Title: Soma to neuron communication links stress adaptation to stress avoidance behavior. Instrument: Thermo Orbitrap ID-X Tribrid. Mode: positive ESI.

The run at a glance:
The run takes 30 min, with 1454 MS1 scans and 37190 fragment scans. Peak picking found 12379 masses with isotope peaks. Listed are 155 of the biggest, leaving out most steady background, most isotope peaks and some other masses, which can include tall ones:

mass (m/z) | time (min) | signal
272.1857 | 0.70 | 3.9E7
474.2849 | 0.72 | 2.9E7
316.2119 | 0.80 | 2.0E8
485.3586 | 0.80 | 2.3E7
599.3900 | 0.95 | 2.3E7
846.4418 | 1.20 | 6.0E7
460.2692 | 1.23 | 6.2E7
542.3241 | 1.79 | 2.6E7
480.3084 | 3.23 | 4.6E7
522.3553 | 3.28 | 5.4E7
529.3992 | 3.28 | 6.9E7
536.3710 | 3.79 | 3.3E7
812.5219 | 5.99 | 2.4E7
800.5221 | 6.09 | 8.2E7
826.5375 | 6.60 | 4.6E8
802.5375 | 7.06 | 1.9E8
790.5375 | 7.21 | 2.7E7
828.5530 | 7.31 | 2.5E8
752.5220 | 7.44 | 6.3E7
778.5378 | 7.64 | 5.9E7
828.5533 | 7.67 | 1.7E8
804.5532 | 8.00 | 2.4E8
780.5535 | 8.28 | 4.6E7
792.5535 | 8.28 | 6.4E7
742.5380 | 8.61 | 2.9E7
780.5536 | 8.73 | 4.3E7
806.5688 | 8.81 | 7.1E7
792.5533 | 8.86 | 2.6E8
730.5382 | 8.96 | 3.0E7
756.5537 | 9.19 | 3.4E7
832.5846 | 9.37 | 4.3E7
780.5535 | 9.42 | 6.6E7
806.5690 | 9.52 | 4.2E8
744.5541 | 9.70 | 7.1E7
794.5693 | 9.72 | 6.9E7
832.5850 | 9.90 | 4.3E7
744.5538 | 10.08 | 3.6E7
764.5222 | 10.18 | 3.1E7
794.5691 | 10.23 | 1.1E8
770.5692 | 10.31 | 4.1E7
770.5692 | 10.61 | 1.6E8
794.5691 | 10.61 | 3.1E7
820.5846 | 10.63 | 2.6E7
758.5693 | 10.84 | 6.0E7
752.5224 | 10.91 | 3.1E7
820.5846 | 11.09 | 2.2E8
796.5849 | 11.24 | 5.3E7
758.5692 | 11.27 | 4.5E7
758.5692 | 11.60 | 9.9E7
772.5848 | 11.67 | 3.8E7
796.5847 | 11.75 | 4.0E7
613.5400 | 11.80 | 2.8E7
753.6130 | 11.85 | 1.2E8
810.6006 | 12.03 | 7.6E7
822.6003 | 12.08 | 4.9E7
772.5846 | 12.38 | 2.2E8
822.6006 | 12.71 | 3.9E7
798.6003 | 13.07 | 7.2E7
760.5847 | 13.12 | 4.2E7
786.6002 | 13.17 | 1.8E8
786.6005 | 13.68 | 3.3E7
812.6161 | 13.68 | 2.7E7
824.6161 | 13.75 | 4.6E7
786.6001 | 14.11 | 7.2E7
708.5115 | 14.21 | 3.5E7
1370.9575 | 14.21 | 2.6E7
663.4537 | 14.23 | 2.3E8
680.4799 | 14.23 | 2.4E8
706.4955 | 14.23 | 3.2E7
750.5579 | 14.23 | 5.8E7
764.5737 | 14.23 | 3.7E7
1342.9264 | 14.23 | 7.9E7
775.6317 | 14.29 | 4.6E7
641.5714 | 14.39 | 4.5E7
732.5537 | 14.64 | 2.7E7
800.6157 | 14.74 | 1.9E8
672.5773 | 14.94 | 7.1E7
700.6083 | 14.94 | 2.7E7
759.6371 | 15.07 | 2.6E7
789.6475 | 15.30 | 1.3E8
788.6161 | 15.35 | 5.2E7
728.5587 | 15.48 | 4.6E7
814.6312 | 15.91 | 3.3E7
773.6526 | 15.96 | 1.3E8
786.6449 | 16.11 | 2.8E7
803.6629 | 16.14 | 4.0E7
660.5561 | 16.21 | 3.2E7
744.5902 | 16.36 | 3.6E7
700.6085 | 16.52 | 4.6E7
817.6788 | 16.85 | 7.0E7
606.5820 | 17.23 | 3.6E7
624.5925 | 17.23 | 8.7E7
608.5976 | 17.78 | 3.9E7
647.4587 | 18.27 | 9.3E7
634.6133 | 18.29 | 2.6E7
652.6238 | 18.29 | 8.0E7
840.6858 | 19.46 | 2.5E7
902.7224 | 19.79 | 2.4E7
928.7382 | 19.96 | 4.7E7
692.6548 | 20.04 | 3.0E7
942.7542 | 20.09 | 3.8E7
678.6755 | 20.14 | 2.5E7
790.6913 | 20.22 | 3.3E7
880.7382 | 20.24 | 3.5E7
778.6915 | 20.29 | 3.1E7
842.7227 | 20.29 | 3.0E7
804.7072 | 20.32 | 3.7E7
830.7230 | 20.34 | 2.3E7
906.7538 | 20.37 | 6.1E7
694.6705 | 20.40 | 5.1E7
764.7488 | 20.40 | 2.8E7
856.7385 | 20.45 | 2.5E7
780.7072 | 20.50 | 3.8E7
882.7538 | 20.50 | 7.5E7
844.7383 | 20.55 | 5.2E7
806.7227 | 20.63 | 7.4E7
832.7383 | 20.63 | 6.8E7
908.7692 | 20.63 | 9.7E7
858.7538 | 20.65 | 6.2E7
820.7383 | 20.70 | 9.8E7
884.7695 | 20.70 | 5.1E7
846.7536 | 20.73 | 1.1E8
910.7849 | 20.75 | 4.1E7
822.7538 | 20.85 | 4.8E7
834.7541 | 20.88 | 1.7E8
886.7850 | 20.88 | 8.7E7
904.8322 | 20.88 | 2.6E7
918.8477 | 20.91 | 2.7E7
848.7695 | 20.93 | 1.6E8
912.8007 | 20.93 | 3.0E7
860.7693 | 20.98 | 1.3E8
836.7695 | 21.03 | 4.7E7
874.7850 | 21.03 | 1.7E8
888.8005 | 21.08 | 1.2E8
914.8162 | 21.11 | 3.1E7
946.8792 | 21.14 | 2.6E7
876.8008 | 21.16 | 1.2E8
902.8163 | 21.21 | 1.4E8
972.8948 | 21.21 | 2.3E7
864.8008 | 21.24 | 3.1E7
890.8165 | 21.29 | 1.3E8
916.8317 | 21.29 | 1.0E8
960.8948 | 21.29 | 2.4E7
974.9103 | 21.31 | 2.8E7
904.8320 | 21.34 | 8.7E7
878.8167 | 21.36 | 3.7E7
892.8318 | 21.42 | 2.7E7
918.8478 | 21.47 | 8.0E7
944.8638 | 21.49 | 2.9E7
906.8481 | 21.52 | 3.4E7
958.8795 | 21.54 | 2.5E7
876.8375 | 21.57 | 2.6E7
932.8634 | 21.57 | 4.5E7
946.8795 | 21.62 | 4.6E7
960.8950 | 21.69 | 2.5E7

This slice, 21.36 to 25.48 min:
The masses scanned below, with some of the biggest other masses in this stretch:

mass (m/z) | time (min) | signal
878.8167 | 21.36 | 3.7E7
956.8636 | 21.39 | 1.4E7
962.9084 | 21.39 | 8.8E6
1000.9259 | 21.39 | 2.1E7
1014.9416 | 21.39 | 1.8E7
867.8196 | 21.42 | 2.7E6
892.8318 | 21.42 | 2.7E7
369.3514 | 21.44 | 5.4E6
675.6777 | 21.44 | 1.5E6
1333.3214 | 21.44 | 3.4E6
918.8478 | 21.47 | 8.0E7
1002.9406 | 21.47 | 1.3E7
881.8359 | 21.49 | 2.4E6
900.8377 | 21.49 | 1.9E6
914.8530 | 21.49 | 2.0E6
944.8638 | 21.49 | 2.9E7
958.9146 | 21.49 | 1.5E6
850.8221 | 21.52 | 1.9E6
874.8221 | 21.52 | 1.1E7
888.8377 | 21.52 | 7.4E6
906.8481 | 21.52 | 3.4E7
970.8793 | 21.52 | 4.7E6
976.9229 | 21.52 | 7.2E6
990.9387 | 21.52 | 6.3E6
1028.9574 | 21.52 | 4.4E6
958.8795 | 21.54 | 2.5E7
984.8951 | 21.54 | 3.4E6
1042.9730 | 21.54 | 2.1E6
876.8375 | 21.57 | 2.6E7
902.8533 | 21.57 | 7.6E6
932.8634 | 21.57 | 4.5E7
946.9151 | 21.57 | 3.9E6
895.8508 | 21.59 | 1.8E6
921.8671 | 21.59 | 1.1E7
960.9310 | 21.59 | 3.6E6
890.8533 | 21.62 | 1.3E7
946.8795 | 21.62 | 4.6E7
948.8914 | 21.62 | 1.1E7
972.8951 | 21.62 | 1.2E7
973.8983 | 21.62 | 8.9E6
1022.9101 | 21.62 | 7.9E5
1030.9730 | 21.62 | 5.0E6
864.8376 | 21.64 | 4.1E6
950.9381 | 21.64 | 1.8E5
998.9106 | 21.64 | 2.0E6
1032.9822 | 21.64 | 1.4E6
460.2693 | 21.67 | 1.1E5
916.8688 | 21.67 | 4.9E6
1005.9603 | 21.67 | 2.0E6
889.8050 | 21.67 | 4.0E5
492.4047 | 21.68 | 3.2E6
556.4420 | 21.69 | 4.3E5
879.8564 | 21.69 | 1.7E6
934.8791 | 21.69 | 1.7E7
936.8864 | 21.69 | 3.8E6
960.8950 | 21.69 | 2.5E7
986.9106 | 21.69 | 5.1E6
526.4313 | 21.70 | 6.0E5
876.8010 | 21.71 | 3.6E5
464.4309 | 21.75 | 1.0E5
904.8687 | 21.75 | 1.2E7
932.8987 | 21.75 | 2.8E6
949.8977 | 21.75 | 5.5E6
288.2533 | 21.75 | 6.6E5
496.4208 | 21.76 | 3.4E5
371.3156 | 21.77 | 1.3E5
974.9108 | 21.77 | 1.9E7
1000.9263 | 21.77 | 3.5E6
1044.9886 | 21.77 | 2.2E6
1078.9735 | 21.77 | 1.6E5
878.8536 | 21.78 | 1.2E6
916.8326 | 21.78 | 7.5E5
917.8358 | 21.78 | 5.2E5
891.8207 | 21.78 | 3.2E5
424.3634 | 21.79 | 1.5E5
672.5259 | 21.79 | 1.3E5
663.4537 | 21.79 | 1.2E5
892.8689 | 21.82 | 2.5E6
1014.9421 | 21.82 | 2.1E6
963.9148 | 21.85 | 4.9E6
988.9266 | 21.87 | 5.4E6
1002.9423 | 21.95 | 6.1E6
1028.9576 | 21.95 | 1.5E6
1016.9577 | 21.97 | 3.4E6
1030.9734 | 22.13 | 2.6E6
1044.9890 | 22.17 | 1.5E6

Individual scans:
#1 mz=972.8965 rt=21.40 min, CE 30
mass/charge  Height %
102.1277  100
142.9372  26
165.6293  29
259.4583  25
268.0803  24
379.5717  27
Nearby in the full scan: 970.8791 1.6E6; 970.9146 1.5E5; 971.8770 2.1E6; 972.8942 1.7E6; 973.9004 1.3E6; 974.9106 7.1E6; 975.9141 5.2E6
Ion formula probably C62H118NO6+. This scan alone may not settle the call.

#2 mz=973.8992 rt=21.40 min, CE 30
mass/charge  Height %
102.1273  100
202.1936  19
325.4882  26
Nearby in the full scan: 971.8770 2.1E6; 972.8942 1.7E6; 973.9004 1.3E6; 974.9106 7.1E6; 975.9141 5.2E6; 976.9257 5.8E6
Ion formula probably C62H118NO6+. Likely class: Glycerolipids. The selected precursor is its M+1 isotope peak.

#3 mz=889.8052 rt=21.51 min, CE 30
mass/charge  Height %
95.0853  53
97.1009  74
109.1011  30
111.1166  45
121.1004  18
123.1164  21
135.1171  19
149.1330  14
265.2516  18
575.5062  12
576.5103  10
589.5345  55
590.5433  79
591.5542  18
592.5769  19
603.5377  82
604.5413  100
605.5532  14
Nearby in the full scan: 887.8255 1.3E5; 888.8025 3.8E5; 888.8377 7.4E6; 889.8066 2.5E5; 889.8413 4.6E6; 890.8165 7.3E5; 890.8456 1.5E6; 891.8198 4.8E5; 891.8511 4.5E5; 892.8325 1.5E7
Ion formula probably C56H106NO6+. The spectrum may be mixed.

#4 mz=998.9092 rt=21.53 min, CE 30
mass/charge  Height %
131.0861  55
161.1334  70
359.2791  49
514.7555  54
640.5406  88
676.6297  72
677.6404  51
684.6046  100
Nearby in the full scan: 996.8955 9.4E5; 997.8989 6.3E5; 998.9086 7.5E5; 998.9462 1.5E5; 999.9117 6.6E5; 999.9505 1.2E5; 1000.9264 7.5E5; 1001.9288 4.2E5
Ion formula probably C64H120NO6+.
Peaks:
684.6046: C45H80O4+•
640.5406: C42H72O4+•
359.2791: C20H39O5+
131.0861: C10H11+

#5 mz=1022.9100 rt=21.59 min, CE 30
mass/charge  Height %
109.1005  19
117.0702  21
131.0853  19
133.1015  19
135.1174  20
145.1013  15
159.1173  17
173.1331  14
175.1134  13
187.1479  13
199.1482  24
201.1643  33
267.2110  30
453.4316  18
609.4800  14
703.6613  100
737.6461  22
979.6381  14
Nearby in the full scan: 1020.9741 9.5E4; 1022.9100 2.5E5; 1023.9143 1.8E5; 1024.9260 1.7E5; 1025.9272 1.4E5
The ion is C66H120NO6+. Likely class: Glycerolipids.
Peaks:
703.6613: C49H85NO+•
453.4316: C32H55N+•
267.2110: C20H27+
201.1643: C15H21+
199.1482: C15H19+
187.1479: C14H19+
173.1331: C13H17+
159.1173: C12H15+
145.1013: C11H13+
135.1174: C10H15+
133.1015: C10H13+
131.0853: C10H11+
117.0702: C9H9+
109.1005: C8H13+

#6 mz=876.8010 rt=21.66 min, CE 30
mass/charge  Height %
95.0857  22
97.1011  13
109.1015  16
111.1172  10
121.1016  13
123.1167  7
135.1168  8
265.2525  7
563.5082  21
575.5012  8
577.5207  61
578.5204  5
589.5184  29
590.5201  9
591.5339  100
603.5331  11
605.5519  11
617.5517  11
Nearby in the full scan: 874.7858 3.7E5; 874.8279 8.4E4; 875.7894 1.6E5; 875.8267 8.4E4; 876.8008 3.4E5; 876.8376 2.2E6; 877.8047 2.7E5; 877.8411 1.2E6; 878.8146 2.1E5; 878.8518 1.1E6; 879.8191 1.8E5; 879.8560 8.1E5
Likely formula C55H102O6 ([M+NH4]+, ion C55H106NO6+).
Peaks:
603.5331: C39H71O4+
591.5339: C38H71O4+
589.5184: C38H69O4+
575.5012: C37H67O4+
265.2525: C18H33O+
135.1168: C10H15+
123.1167: C9H15+
121.1016: C9H13+
111.1172: C8H15+
109.1015: C8H13+
97.1011: C7H13+
95.0857: C7H11+

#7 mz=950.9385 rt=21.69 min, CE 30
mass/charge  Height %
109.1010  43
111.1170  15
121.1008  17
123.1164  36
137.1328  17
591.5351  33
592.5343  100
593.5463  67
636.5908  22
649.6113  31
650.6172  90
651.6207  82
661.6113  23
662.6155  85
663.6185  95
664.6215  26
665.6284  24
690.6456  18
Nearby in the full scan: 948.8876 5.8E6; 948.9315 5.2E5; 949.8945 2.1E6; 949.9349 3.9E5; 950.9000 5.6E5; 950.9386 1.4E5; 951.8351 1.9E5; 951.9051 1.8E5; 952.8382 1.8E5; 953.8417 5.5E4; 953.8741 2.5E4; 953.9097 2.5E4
Low-mass fragments fit 123.1164 C9H15+, 121.1008 C9H13+, 111.1170 C8H15+, 109.1010 C8H13+. The spectrum may be mixed.

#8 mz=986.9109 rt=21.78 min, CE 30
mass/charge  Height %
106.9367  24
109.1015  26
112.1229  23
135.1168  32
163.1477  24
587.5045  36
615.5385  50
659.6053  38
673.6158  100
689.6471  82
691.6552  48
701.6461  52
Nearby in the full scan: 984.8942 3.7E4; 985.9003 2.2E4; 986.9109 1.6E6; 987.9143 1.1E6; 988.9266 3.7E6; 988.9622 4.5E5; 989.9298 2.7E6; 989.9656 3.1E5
The ion is C63H120NO6+. This scan alone may not settle the call.

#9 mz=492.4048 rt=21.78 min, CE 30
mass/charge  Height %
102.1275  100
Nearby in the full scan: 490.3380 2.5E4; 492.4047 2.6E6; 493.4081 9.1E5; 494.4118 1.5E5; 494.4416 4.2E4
Ion formula probably C30H54NO4+.
Peaks:
102.1275: C6H16N+

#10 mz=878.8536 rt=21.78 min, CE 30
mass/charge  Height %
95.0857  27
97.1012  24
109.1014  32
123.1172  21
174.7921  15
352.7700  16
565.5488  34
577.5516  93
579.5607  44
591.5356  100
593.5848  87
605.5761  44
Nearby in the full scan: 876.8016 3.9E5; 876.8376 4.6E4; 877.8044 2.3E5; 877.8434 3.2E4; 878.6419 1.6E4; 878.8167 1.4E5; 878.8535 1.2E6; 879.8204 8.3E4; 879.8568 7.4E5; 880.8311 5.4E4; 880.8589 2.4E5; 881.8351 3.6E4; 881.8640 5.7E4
The ion is C56H112NO5+.

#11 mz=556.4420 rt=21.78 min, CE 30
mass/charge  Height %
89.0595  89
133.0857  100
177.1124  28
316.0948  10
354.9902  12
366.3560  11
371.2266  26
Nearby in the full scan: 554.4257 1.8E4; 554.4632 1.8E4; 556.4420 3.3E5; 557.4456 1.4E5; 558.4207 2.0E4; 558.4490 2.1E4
Likely Octaethylene glycol monododecyl ether, CCCCCCCCCCCCOCCOCCOCCOCCOCCOCCOCCOCCO or a close isomer (C28H58O9, [M+NH4]+).
Peaks:
371.2266: C16H35O9+
177.1124: C8H17O4+
133.0857: C6H13O3+
89.0595: C4H9O2+

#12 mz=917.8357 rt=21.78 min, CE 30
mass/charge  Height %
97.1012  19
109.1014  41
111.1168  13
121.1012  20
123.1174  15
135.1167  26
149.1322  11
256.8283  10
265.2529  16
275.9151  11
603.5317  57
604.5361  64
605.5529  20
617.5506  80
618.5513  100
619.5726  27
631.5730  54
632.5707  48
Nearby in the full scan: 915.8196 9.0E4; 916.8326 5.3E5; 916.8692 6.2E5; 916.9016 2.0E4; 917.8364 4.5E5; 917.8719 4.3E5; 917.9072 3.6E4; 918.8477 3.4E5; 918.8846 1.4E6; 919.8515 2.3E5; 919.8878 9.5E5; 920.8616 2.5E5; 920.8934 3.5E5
The ion is C58H110NO6+. The selected precursor is its M+1 isotope peak. The spectrum may be mixed.

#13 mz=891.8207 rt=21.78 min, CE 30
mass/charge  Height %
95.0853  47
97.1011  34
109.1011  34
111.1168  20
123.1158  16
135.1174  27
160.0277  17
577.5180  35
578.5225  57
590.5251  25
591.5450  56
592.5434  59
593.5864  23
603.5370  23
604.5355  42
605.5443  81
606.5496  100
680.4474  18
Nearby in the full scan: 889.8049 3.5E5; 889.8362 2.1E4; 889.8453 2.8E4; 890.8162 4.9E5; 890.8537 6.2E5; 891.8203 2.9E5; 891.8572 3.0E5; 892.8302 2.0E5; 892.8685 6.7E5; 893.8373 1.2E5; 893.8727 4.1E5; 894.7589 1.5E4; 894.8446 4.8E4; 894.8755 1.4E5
The ion is C56H108NO6+. The selected precursor is its M+1 isotope peak. The spectrum may be mixed.

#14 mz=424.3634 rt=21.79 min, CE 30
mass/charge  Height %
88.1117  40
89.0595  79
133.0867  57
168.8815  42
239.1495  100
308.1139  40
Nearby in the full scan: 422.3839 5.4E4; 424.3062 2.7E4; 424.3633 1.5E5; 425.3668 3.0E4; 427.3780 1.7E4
The ion is C22H50NO6+.

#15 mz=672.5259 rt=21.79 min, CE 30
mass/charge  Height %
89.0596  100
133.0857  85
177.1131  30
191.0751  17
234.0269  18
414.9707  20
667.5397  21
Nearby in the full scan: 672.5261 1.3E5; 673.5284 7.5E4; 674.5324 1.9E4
Likely formula C34H70O11 ([M+NH4]+, ion C34H74NO11+). This scan alone may not settle the call.
Candidates for C34H70O11 [M+NH4]+, with the chance of each:
CCCCCCCCCCCCCCOCCOCCOCCOCCOCCOCCOCCOCCOCCOCCO, p=0.32
not listed, p=0.68
Peaks:
133.0857: C6H13O3+
89.0596: C4H9O2+

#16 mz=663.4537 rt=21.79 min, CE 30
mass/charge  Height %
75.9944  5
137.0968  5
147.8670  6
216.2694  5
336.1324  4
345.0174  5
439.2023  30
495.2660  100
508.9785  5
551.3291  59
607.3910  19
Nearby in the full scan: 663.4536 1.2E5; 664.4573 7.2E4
Likely Tris(2,4-di-tert-butylphenyl)phosphate, CC(C)(C)c1ccc(OP(=O)(Oc2ccc(C(C)(C)C)cc2C(C)(C)C)Oc2ccc(C(C)(C)C)cc2C(C)(C)C)c(C(C)(C)C)c1 (C42H63O4P, [M+H]+).
Candidates for C42H63O4P [M+H]+, with the chance of each:
Tris(2,4-di-tert-butylphenyl)phosphate, CC(C)(C)c1ccc(OP(=O)(Oc2ccc(C(C)(C)C)cc2C(C)(C)C)Oc2ccc(C(C)(C)C)cc2C(C)(C)C)c(C(C)(C)C)c1, p=0.79
tris(3,5-ditert-butylphenyl) phosphate, CC(C)(C)c1cc(OP(=O)(Oc2cc(C(C)(C)C)cc(C(C)(C)C)c2)Oc2cc(C(C)(C)C)cc(C(C)(C)C)c2)cc(C(C)(C)C)c1, p=0.04
not listed, p=0.17
Peaks:
607.3910: C38H56O4P+
551.3291: C34H48O4P+
495.2660: C30H40O4P+
439.2023: C26H32O4P+
137.0968: C9H13O+

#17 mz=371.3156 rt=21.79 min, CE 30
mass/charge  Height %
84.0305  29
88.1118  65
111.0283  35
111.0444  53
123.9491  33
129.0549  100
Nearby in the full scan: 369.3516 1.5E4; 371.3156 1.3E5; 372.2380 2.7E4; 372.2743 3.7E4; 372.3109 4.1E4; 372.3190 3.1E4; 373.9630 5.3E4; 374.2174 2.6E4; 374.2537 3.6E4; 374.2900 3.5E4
[M+H]+ of C22H42O4; a weak lead is Di(2-ethylhexyl) adipate, CCCCC(CC)COC(=O)CCCCC(=O)OCC(CC)CCCC or something close to it. Much of the strong signal is not assigned to this ion.

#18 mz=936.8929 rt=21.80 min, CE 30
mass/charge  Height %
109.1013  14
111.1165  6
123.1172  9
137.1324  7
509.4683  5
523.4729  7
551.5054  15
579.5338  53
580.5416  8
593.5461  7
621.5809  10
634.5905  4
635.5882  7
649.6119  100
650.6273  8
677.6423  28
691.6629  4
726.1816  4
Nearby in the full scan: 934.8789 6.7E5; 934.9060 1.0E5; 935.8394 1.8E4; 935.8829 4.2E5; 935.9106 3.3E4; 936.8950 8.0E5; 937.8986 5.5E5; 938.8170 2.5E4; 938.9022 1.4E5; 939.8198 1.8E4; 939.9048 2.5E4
Level 3: TG 56:0 | C59H114O6 | [M+NH4]+.
Peaks:
677.6423: C44H85O4+
649.6119: C42H81O4+
621.5809: C40H77O4+
579.5338: C37H71O4+
137.1324: C10H17+
123.1172: C9H15+
111.1165: C8H15+
109.1013: C8H13+

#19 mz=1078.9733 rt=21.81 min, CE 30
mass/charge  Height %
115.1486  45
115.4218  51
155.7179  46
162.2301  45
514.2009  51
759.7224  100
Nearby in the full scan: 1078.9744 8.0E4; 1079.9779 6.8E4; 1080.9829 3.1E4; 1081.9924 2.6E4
Ion formula probably C70H128NO6+.

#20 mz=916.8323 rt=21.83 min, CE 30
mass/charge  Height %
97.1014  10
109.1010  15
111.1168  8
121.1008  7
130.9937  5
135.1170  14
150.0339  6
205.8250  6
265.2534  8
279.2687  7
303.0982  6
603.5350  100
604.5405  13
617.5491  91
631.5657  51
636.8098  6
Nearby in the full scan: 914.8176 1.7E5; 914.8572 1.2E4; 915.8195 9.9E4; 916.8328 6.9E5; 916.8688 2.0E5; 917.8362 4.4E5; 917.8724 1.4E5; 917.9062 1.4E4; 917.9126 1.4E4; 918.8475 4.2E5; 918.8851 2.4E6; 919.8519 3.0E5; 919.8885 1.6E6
Lipid: TG 55:3 (C58H106O6, [M+NH4]+). Only the total of carbons and double bonds is known.
Peaks:
631.5657: C41H75O4+
617.5491: C40H73O4+
603.5350: C39H71O4+
279.2687: C19H35O+
135.1170: C10H15+
121.1008: C9H13+
111.1168: C8H15+
109.1010: C8H13+
97.1014: C7H13+

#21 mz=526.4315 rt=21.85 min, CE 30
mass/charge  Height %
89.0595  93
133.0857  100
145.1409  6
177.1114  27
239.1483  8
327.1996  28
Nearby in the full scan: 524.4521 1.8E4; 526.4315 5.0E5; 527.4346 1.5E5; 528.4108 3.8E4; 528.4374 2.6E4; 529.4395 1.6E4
Likely formula C27H56O8 ([M+NH4]+, ion C27H60NO8+). Likely class: Organooxygen compounds.
Candidates for C27H56O8 [M+NH4]+, with the chance of each:
CCCCCCCCCCCCCOCCOCCOCCOCCOCCOCCOCCO, p=0.19
CCCCCCCCCCCC(C)OCCOCCOCCOCCOCCOCCOCCO (in silico), p=0.10
not listed, p=0.71
Peaks:
239.1483: C10H23O6+

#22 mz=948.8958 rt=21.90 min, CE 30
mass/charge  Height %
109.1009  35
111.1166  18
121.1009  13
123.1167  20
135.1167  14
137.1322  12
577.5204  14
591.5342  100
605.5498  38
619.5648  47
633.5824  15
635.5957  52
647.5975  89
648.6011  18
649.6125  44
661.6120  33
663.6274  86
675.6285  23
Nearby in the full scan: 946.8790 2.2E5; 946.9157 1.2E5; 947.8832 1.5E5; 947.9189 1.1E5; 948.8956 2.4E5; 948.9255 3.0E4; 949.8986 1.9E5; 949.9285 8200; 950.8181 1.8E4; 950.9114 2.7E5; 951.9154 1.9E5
The ion is C60H118NO6+.
Peaks:
675.6285: C44H83O4+
663.6274: C43H83O4+
661.6120: C43H81O4+
649.6125: C42H81O4+
647.5975: C42H79O4+
635.5957: C41H79O4+
633.5824: C41H77O4+
619.5648: C40H75O4+
605.5498: C39H73O4+
591.5342: C38H71O4+
137.1322: C10H17+
135.1167: C10H15+
123.1167: C9H15+
121.1009: C9H13+
111.1166: C8H15+
109.1009: C8H13+

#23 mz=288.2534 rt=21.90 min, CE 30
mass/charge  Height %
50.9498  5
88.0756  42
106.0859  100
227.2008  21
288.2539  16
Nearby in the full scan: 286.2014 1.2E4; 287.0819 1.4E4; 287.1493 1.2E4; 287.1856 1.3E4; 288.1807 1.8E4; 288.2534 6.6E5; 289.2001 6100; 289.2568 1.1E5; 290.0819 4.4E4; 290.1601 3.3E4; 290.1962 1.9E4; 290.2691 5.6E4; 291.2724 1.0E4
[M+H]+ of C16H33NO3: Lauryl diethanolamide, CCCCCCCCCCCC(=O)N(CCO)CCO, or an isomer much like it. Likely class: Fatty Acyls.
Candidates for C16H33NO3 [M+H]+, with the chance of each:
Lauryl diethanolamide, CCCCCCCCCCCC(=O)N(CCO)CCO, p=0.16
not listed, p=0.84
Peaks:
288.2539: precursor
227.2008: C14H27O2+
106.0859: C4H12NO2+
88.0756: C4H10NO+

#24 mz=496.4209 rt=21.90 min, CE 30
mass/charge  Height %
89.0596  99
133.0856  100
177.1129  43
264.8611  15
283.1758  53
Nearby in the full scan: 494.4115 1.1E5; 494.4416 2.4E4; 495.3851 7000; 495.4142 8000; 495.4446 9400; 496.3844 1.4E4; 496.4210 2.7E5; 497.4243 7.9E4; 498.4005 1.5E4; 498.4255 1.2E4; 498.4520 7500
Likely formula C26H54O7 ([M+NH4]+, ion C26H58NO7+).

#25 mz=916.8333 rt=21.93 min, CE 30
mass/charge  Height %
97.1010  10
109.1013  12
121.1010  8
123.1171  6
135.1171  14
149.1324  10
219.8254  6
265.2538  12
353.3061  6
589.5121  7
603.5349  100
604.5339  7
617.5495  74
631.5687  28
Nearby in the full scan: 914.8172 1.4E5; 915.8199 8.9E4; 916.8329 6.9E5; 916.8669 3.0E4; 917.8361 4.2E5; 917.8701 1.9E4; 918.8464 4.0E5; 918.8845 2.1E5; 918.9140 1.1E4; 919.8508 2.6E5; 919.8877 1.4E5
[M+NH4]+ of TG 55:3, C58H106O6 (rule-based lipid annotation).
Peaks:
617.5495: C40H73O4+
603.5349: C39H71O4+
149.1324: C11H17+
135.1171: C10H15+
123.1171: C9H15+
121.1010: C9H13+
109.1013: C8H13+
97.1010: C7H13+

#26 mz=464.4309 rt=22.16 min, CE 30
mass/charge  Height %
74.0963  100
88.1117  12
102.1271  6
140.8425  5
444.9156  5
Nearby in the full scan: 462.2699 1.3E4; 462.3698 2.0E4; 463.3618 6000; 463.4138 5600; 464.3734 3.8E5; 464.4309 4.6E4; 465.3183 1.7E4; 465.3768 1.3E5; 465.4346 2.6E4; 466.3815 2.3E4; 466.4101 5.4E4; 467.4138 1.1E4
Low-mass fragments fit 102.1271 C6H16N+, 88.1117 C5H14N+, 74.0963 C4H12N+. The spectrum may be mixed.

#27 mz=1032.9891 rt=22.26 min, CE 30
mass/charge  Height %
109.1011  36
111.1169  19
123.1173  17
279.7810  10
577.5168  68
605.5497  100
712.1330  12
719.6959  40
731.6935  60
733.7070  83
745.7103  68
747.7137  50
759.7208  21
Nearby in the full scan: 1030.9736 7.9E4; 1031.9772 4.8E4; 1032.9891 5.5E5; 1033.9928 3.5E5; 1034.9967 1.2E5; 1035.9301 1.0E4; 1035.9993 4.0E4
Likely formula C66H126O6 ([M+NH4]+, ion C66H130NO6+).
Peaks:
759.7208: C50H95O4+
733.7070: C48H93O4+
605.5497: C39H73O4+
577.5168: C37H69O4+
123.1173: C9H15+
111.1169: C8H15+
109.1011: C8H13+

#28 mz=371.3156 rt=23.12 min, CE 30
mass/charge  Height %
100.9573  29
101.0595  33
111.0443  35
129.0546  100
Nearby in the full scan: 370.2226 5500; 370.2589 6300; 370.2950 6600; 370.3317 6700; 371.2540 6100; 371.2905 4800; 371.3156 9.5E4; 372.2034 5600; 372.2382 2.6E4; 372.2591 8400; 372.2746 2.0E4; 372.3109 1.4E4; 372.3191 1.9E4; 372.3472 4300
The ion is C22H43O4+.
Peaks:
129.0546: C6H9O3+
111.0443: C6H7O2+
101.0595: C5H9O2+

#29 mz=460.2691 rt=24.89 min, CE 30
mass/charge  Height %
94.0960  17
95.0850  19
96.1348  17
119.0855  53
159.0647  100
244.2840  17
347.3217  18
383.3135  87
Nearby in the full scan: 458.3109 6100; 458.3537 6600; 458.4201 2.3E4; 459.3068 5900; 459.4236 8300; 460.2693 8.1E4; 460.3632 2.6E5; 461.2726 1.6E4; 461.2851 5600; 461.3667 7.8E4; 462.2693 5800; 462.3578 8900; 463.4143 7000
Low-mass fragments fit 159.0647 C7H11O4+, 119.0855 C9H11+, 95.0850 C7H11+. The spectrum may be mixed.

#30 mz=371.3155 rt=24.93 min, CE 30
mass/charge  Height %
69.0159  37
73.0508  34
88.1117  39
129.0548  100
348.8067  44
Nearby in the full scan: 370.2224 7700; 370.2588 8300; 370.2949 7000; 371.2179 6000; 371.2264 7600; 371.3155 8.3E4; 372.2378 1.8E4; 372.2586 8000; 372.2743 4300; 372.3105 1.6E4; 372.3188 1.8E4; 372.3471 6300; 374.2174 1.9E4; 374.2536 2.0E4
The ion is C22H43O4+. This scan alone may not settle the call.

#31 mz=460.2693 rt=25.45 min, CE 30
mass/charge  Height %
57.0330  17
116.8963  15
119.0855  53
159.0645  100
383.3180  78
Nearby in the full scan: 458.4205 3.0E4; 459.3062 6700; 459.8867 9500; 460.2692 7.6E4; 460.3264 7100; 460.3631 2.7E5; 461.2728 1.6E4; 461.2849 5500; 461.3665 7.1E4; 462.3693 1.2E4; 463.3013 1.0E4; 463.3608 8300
Low-mass fragments fit 119.0855 C9H11+, 57.0330 C3H5O+. The spectrum may be mixed.

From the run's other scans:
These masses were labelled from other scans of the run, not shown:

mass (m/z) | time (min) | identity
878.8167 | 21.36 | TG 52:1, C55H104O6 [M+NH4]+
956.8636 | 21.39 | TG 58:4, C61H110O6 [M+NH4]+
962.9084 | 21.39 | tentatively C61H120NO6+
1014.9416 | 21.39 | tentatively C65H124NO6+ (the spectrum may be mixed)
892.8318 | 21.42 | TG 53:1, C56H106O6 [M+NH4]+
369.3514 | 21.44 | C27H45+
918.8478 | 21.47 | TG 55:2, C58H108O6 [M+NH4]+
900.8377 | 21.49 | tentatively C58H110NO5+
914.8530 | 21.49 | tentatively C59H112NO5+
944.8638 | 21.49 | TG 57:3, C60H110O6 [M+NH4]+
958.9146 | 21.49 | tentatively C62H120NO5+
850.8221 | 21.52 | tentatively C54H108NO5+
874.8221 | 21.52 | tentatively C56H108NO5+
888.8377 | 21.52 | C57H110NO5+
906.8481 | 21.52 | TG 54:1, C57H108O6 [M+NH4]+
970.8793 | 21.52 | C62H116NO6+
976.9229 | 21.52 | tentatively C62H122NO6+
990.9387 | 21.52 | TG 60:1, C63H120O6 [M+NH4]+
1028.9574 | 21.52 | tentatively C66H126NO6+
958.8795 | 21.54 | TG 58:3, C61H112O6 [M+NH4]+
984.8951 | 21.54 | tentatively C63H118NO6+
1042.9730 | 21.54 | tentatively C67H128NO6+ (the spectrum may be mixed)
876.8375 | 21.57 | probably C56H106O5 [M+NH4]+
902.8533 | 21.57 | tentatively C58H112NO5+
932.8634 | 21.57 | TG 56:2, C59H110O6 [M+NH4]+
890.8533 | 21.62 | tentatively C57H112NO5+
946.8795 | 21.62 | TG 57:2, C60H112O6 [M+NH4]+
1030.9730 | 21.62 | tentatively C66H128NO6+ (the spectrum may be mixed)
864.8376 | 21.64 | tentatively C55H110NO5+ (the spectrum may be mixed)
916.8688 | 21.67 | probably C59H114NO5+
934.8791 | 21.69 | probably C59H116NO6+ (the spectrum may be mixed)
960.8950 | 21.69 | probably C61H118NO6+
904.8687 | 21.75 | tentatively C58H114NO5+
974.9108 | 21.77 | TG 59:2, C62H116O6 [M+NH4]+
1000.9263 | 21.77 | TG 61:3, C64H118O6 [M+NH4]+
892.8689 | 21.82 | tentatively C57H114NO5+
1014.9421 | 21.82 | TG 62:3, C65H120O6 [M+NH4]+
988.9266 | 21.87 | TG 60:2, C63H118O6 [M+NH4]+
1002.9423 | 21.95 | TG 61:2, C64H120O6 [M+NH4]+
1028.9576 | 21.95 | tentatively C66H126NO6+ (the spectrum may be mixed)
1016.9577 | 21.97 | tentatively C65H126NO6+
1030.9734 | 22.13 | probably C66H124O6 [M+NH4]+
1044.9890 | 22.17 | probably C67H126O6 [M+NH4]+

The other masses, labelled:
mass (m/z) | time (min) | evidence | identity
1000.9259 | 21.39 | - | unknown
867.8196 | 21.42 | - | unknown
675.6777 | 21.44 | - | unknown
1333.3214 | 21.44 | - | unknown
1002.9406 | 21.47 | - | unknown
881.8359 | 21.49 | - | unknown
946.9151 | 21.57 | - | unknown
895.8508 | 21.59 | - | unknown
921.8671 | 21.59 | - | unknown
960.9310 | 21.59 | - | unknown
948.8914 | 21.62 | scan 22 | C60H118NO6+
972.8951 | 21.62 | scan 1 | tentatively C62H118NO6+
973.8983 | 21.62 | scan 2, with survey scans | probably an isotope peak of 972.8951
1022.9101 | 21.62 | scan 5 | C66H120NO6+
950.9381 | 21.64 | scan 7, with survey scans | probably an isotope peak of 948.9318
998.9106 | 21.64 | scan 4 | tentatively C64H120NO6+
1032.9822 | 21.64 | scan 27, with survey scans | probably an isotope peak of 1030.9730, and not the ion that its scan alone suggests
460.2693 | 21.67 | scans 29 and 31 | unknown
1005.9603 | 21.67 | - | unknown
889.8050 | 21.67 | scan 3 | perhaps an isotope peak of C56H106NO6+
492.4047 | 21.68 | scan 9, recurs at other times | tentatively C30H54NO4+ (perhaps background, or a peak's tail)
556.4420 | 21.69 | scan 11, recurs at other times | likely Octaethylene glycol monododecyl ether or an isomer, C28H58O9 [M+NH4]+, usually a lab contaminant (perhaps background, or a peak's tail)
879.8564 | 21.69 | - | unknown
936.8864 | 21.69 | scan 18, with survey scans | probably an isotope peak of 934.8791, and not the ion that its scan alone suggests
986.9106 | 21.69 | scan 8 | probably C63H120NO6+
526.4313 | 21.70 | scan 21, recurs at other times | probably C27H56O8 [M+NH4]+ (perhaps background, or a peak's tail)
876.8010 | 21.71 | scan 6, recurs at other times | probably C55H102O6 [M+NH4]+ (perhaps background, or a peak's tail)
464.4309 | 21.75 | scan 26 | unknown
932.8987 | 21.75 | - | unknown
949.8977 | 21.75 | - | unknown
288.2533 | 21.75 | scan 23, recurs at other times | Lauryl diethanolamide or an isomer, C16H33NO3 [M+H]+, usually a lab contaminant (perhaps background, or a peak's tail)
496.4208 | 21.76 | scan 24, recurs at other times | probably C26H54O7 [M+NH4]+ (perhaps background, or a peak's tail)
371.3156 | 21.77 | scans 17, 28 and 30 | tentatively Di(2-ethylhexyl) adipate or an isomer, C22H42O4 [M+H]+ (the spectrum may be mixed), usually a lab contaminant
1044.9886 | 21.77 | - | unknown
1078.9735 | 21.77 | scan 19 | tentatively C70H128NO6+
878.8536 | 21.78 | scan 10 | probably C56H112NO5+
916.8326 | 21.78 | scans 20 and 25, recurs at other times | TG 55:3, C58H106O6 [M+NH4]+ (perhaps background, or a peak's tail)
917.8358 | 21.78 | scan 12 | perhaps an isotope peak of C58H110NO6+
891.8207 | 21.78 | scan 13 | perhaps an isotope peak of C56H108NO6+
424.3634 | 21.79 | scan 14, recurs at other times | probably C22H50NO6+ (perhaps background, or a peak's tail)
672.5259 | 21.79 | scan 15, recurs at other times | probably C34H70O11 [M+NH4]+ (perhaps background, or a peak's tail)
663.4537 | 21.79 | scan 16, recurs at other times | likely Tris(2,4-di-tert-butylphenyl)phosphate, C42H63O4P [M+H]+, usually a lab contaminant (perhaps background, or a peak's tail)
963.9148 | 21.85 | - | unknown